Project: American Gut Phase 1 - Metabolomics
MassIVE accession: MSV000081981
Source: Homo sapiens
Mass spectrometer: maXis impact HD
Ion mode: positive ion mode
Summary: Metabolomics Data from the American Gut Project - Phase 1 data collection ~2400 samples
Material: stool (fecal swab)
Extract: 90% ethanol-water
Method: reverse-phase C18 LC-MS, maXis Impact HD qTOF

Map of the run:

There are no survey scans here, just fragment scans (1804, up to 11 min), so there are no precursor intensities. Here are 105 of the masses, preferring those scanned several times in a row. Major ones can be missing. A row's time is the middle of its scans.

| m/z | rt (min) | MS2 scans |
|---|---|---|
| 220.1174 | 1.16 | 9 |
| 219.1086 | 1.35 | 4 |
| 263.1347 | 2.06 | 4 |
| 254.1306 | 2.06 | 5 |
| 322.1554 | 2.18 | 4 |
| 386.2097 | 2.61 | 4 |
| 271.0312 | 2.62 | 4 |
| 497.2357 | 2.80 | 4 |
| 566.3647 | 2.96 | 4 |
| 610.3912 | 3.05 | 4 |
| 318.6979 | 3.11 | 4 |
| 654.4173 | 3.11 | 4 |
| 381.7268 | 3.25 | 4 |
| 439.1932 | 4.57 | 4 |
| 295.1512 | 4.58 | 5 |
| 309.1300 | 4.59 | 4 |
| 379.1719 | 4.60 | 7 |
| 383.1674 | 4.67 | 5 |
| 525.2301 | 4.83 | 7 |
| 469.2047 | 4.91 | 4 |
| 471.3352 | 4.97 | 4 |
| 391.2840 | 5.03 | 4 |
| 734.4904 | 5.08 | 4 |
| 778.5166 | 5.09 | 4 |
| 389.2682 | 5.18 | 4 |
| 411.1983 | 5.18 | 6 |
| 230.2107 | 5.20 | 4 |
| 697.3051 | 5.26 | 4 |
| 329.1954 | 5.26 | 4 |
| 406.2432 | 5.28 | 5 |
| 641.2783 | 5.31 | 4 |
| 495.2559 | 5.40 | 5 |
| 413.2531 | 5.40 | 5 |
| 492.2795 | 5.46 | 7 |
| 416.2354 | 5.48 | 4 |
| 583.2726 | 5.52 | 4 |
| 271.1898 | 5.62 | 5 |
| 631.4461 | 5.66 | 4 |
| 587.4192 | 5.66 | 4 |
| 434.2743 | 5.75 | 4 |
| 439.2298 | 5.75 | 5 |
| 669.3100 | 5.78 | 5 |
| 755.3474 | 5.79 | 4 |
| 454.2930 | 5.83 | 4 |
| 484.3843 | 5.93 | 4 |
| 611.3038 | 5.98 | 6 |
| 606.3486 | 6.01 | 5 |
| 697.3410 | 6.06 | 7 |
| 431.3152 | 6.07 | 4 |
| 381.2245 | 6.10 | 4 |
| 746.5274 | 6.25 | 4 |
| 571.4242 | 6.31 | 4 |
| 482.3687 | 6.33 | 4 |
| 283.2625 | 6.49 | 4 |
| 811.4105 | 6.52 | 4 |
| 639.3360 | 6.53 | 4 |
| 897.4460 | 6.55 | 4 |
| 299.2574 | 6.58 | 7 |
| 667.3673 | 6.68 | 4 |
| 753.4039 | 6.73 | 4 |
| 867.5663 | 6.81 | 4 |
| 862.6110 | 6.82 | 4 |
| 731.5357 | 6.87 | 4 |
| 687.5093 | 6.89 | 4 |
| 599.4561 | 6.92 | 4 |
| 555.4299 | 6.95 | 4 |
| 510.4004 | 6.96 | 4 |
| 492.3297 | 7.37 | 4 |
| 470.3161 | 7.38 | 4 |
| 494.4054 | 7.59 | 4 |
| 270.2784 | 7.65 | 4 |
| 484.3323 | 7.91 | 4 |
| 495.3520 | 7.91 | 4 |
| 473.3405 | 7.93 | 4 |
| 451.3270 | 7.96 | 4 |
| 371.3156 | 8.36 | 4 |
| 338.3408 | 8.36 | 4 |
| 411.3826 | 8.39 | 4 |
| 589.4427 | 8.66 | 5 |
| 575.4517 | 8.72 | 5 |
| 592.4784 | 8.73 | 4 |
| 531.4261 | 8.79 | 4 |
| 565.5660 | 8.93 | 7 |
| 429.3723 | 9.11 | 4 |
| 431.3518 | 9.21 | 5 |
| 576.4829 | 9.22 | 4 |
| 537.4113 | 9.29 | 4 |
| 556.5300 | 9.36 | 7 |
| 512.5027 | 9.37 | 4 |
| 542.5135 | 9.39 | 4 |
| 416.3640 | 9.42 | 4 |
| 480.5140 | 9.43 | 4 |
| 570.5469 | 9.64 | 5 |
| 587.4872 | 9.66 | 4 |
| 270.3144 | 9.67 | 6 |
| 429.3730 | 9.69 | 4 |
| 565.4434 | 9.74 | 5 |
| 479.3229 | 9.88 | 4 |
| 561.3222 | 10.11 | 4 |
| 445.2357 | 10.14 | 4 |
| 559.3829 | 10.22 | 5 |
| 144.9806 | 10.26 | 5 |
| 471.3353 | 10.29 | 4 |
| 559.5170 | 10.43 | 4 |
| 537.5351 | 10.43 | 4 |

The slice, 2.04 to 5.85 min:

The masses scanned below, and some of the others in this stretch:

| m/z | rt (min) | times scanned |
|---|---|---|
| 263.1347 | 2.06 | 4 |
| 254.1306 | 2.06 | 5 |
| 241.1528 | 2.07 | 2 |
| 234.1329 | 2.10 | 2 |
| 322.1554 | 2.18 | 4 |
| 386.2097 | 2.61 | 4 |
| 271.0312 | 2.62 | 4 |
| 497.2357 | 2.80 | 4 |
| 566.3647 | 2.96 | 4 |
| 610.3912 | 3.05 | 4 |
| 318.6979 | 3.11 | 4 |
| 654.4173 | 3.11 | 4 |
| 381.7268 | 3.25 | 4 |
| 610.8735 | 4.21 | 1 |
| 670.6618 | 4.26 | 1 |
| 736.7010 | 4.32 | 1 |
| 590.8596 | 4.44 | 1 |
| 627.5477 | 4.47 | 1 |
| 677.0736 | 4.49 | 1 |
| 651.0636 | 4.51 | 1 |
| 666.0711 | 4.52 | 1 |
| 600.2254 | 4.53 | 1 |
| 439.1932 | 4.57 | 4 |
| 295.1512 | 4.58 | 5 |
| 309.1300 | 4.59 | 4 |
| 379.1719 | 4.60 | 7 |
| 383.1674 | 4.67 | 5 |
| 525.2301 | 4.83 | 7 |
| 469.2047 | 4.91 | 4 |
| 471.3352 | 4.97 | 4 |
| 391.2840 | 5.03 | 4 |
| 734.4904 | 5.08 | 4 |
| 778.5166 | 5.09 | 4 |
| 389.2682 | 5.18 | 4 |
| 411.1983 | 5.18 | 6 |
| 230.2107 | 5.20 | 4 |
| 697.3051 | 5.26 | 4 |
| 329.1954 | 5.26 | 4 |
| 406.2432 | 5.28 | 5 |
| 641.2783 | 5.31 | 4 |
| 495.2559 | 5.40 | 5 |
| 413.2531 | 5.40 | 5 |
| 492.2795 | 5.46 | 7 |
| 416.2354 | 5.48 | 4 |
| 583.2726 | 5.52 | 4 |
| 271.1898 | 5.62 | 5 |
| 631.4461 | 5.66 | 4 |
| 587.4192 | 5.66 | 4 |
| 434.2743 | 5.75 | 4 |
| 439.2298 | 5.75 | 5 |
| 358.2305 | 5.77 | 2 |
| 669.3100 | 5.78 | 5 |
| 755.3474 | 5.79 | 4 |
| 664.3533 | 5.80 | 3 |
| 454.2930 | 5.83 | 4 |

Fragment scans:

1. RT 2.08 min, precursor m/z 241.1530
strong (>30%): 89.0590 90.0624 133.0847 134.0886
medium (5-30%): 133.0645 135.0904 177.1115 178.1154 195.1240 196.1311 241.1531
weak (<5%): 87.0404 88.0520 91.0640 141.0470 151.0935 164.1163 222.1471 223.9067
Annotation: Best ion formula, uncertain: C12H21N2O3+. A better scan would help confirm this.
Fragment ions:
241.1531 C12H21N2O3+ (precursor)
133.0645 C9H9O+

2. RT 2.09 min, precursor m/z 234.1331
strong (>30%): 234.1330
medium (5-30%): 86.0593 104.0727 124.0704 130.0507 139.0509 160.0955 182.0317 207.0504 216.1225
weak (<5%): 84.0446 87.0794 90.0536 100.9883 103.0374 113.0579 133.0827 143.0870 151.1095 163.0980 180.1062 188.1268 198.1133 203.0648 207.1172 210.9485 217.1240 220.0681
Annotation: [M+H]+ of C10H19NO5; a weak lead is Hopantenic acid, CC(C)(CO)C(O)C(=O)NCCCC(=O)O or something close to it.

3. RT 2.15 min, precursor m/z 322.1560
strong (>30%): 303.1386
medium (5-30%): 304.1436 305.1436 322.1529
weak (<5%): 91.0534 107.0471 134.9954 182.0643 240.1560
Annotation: Best ion formula, uncertain: C19H20N3O2+. A better scan would help confirm this.

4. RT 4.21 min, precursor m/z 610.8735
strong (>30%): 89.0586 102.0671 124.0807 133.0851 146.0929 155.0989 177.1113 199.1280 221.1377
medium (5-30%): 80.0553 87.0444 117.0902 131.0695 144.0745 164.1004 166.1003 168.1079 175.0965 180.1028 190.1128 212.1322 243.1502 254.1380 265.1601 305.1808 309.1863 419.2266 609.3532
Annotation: Small ions: 89.0586 C4H9O2+, 87.0444 C4H7O2+.

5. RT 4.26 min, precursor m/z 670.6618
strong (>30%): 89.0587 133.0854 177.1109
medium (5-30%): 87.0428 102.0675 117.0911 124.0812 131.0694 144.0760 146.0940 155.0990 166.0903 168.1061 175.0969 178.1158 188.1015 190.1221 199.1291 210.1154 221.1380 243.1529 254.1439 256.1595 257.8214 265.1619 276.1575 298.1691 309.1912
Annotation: Small ions: 144.0760 C5H10N3O2+, 117.0911 C6H13O2+, 89.0587 C4H9O2+.

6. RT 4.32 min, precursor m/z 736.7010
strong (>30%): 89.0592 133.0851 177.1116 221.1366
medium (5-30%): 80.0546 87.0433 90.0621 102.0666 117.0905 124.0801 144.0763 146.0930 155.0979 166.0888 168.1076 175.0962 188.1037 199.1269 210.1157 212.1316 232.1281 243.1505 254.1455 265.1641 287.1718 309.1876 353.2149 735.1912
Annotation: Small ions: 89.0592 C4H9O2+, 87.0433 C4H7O2+.

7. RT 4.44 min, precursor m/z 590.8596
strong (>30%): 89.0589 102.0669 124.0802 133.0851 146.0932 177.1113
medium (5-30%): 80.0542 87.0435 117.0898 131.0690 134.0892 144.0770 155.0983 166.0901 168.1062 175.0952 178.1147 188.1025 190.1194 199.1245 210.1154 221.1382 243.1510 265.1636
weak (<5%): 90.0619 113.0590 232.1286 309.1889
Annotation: Small ions: 89.0589 C4H9O2+, 87.0435 C4H7O2+.

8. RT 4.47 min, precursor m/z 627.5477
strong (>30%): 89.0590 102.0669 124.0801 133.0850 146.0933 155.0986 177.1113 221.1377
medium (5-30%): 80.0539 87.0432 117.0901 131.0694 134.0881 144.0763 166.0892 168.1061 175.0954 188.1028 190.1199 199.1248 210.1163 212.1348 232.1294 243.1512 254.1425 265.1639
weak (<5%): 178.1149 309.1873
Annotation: Small ions: 89.0590 C4H9O2+, 87.0432 C4H7O2+.

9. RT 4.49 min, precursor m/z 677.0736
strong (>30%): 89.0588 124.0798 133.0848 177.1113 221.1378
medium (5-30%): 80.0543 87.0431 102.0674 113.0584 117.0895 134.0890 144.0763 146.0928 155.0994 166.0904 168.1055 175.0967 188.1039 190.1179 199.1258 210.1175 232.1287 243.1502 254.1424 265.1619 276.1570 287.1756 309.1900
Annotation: Small ions: 89.0588 C4H9O2+, 87.0431 C4H7O2+.

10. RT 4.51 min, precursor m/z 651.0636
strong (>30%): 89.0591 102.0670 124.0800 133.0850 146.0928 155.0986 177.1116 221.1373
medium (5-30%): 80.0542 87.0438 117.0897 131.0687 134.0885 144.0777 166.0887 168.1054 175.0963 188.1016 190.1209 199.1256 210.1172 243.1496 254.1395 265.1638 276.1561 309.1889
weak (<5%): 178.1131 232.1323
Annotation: Small ions: 89.0591 C4H9O2+, 87.0438 C4H7O2+.

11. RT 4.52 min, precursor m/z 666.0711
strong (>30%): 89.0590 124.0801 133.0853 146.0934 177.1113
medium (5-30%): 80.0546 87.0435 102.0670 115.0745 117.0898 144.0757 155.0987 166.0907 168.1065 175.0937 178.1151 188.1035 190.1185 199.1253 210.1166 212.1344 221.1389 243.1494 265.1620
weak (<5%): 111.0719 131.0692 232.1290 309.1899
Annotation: Small ions: 144.0757 C5H10N3O2+, 89.0590 C4H9O2+, 87.0435 C4H7O2+.

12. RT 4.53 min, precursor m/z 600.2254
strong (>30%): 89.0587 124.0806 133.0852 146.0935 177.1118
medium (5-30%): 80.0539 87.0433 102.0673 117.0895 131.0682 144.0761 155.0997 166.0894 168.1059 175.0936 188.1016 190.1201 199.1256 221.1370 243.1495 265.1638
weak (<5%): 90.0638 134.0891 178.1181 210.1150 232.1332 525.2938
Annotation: Small ions: 144.0761 C5H10N3O2+, 89.0587 C4H9O2+, 87.0433 C4H7O2+.

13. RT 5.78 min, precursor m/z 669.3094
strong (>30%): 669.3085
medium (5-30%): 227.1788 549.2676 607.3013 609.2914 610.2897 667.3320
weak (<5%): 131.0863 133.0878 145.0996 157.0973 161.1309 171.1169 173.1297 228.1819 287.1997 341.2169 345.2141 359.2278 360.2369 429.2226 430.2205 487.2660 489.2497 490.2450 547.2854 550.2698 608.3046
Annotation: Best ion formula, uncertain: C31H50NaO14+. A better scan would help confirm this.

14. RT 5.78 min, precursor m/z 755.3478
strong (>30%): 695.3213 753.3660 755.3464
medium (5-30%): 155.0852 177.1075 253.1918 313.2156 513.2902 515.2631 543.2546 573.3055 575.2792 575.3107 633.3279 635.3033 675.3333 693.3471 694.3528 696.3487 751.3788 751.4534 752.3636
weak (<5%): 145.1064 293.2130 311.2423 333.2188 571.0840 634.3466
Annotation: Best ion formula, uncertain: C35H56NaO16+. Another ion of the same compound would help confirm this.
Fragment ions:
755.3464 C35H56NaO16+ (precursor)
695.3213 C33H52NaO14+ loss of C2H4O2
694.3528 C34H55NaO13+•
693.3471 C34H54NaO13+ loss of CH2O3
675.3333 C34H52NaO12+ loss of CH4O4
575.2792 C29H44NaO10+
543.2546 C28H40NaO9+
515.2631 C27H40NaO8+
513.2902 C23H45O12+
313.2156 C21H29O2+
155.0852 C12H11+

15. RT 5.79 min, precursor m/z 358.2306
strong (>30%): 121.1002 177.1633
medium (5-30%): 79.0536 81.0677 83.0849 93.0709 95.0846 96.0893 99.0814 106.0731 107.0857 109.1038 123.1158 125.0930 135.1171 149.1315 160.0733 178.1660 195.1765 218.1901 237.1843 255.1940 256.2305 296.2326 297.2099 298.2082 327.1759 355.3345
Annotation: Best ion formula, uncertain: C21H32N3S+.
Fragment ions:
218.1901 C15H24N+
177.1633 C13H21+
149.1315 C11H17+
135.1171 C10H15+
123.1158 C9H15+
121.1002 C9H13+
107.0857 C8H11+
95.0846 C7H11+
83.0849 C6H11+
79.0536 C6H7+
Structure candidates for C21H31N3S [M+H]+, most likely first:
CC(C=CC1=C(C)CCCC1(C)C)=CC=CC(C)=CC=NNC(N)=S, p=20%
other, p=80%

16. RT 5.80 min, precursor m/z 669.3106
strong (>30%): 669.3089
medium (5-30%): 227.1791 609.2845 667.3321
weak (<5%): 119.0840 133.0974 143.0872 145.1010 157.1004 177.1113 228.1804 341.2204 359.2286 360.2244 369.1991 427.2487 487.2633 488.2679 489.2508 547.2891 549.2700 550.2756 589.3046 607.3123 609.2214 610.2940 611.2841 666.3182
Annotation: Best ion formula, uncertain: C31H50NaO14+. A better scan would help confirm this.
Fragment ions:
669.3089 C31H50NaO14+ (precursor)
609.2845 C29H46NaO12+ loss of C2H4O2
549.2700 C29H41O10+
489.2508 C20H41O13+
487.2633 C26H40NaO7+
227.1791 C17H23+
157.1004 C12H13+
145.1010 C11H13+

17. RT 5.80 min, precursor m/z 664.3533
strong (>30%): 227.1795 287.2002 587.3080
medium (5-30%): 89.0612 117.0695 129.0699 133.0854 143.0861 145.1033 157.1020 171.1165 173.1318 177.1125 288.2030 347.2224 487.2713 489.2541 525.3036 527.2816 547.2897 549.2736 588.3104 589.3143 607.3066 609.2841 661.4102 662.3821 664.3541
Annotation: Best ion formula, uncertain: C31H54NO14+. Another ion of the same compound would help confirm this.
Fragment ions:
664.3541 C31H54NO14+ (precursor)
587.3080 C29H47O12+ loss of C2H7NO2
549.2736 C25H43NO12+•
547.2897 C30H43O9+
527.2816 C27H43O10+
525.3036 C28H45O9+
489.2541 C20H41O13+
487.2713 C21H43O12+
347.2224 C21H31O4+
287.2002 C19H27O2+
227.1795 C17H23+
173.1318 C13H17+
171.1165 C13H15+
143.0861 C11H11+
133.0854 C6H13O3+
129.0699 C10H9+
117.0695 C9H9+

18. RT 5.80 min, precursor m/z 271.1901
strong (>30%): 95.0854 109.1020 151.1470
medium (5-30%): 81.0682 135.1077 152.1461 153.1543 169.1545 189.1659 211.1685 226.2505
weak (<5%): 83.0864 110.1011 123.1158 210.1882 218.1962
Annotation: Best ion formula, uncertain: C15H27O4+. A better scan would help confirm this.
Fragment ions:
211.1685 C13H23O2+ loss of C2H4O2
151.1470 C11H19+
123.1158 C9H15+
95.0854 C7H11+

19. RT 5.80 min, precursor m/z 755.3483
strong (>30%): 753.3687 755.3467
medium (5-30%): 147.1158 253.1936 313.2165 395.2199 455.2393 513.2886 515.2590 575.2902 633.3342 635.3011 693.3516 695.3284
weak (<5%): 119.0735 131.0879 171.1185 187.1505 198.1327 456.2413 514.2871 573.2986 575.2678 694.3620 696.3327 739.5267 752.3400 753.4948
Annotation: Losses from the precursor: C2H4O2 to 695.3284. Small ions: 147.1158 C11H15+.

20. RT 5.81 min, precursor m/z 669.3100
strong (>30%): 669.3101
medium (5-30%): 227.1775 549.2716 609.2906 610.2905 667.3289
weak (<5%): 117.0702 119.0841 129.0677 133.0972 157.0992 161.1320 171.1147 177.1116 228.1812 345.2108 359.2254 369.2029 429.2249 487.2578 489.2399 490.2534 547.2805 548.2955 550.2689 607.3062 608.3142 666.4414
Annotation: Best ion formula, uncertain: C31H50NaO14+.
Fragment ions:
669.3101 C31H50NaO14+ (precursor)
607.3062 C30H48NaO11+ loss of CH2O3
549.2716 C29H41O10+
490.2534 C25H39NaO8+•
429.2249 C23H34NaO6+
369.2029 C21H30NaO4+
161.1320 C12H17+
117.0702 C9H9+

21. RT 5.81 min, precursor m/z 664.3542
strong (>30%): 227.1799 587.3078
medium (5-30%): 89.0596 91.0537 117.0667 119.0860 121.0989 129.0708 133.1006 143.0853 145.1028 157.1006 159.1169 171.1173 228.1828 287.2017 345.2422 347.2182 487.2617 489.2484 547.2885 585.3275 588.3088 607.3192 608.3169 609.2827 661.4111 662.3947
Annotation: Best ion formula, uncertain: C31H54NO14+. Another ion of the same compound would help confirm this.
Fragment ions:
607.3192 C28H49NO13+•
587.3078 C29H47O12+ loss of C2H7NO2
585.3275 C30H49O11+ loss of CH5NO3
547.2885 C30H43O9+
345.2422 C22H33O3+
287.2017 C19H27O2+
227.1799 C17H23+
171.1173 C13H15+
159.1169 C12H15+
157.1006 C12H13+
143.0853 C11H11+
133.1006 C10H13+
119.0860 C9H11+
91.0537 C7H7+
89.0596 C4H9O2+

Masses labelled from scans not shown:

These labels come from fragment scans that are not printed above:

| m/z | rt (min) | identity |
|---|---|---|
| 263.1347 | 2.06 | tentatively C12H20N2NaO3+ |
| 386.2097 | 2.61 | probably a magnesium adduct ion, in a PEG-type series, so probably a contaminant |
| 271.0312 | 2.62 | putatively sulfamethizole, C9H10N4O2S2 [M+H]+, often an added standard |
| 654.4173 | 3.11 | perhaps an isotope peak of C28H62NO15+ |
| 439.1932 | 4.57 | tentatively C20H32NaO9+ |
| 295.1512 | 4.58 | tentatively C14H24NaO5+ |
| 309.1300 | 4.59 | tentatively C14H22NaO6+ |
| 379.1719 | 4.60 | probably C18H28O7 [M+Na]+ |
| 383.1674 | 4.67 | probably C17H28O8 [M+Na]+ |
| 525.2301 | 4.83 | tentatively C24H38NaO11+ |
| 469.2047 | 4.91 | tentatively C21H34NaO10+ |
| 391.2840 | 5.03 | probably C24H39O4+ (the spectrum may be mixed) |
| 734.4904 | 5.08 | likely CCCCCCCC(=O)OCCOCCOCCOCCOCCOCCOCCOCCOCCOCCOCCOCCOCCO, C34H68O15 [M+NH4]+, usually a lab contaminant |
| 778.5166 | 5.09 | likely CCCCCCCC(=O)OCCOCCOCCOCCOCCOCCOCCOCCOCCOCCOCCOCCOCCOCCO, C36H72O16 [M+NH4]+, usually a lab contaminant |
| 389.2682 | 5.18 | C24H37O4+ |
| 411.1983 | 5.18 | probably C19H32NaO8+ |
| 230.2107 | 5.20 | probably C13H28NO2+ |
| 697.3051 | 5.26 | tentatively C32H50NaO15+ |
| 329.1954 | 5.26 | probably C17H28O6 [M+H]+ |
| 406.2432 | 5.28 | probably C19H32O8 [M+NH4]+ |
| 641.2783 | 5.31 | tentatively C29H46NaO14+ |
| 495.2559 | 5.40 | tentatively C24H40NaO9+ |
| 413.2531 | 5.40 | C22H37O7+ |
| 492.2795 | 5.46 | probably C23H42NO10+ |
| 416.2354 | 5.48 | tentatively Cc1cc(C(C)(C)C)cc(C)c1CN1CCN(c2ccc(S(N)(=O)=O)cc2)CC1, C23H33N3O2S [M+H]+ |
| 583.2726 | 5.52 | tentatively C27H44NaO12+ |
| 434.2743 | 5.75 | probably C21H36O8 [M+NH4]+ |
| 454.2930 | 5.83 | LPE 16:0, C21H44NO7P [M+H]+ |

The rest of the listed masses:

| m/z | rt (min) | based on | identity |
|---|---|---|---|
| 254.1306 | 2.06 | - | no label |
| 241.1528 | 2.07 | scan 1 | tentatively C12H21N2O3+ |
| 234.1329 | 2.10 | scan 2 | tentatively Hopantenic acid or an isomer, C10H19NO5 [M+H]+ |
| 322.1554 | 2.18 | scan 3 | tentatively C19H20N3O2+ |
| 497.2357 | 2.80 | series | probably an ethoxylated polymer, in a series 44.026 Da apart in neutral mass |
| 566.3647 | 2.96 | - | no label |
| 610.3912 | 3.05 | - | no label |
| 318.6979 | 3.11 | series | probably an ethoxylated polymer, in a series 44.026 Da apart in neutral mass |
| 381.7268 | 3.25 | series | probably an ethoxylated polymer, in a series 44.026 Da apart in neutral mass |
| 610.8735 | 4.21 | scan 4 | no label |
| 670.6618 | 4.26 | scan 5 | no label |
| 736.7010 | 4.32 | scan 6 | no label |
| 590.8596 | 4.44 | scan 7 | no label |
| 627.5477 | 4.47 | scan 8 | no label |
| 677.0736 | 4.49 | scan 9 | no label |
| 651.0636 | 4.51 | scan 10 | no label |
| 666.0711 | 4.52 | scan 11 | no label |
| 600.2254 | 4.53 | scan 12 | no label |
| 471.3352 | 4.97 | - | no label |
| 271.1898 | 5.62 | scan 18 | tentatively C15H27O4+ |
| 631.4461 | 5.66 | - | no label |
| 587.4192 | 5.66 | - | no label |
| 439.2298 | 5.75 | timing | probably [M+Na]+ of the molecule that gives 434.2743 (C21H36O8) |
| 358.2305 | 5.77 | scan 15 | tentatively C21H32N3S+ |
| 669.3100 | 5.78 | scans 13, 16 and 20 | tentatively C31H50NaO14+ |
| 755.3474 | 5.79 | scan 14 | tentatively C35H56NaO16+ |
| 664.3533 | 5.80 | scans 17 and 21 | tentatively C31H54NO14+ |

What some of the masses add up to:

- At 5.75 min, 2 masses probably come from one molecule, C21H36O8: 434.2743 [M+NH4]+ and 439.2298 [M+Na]+.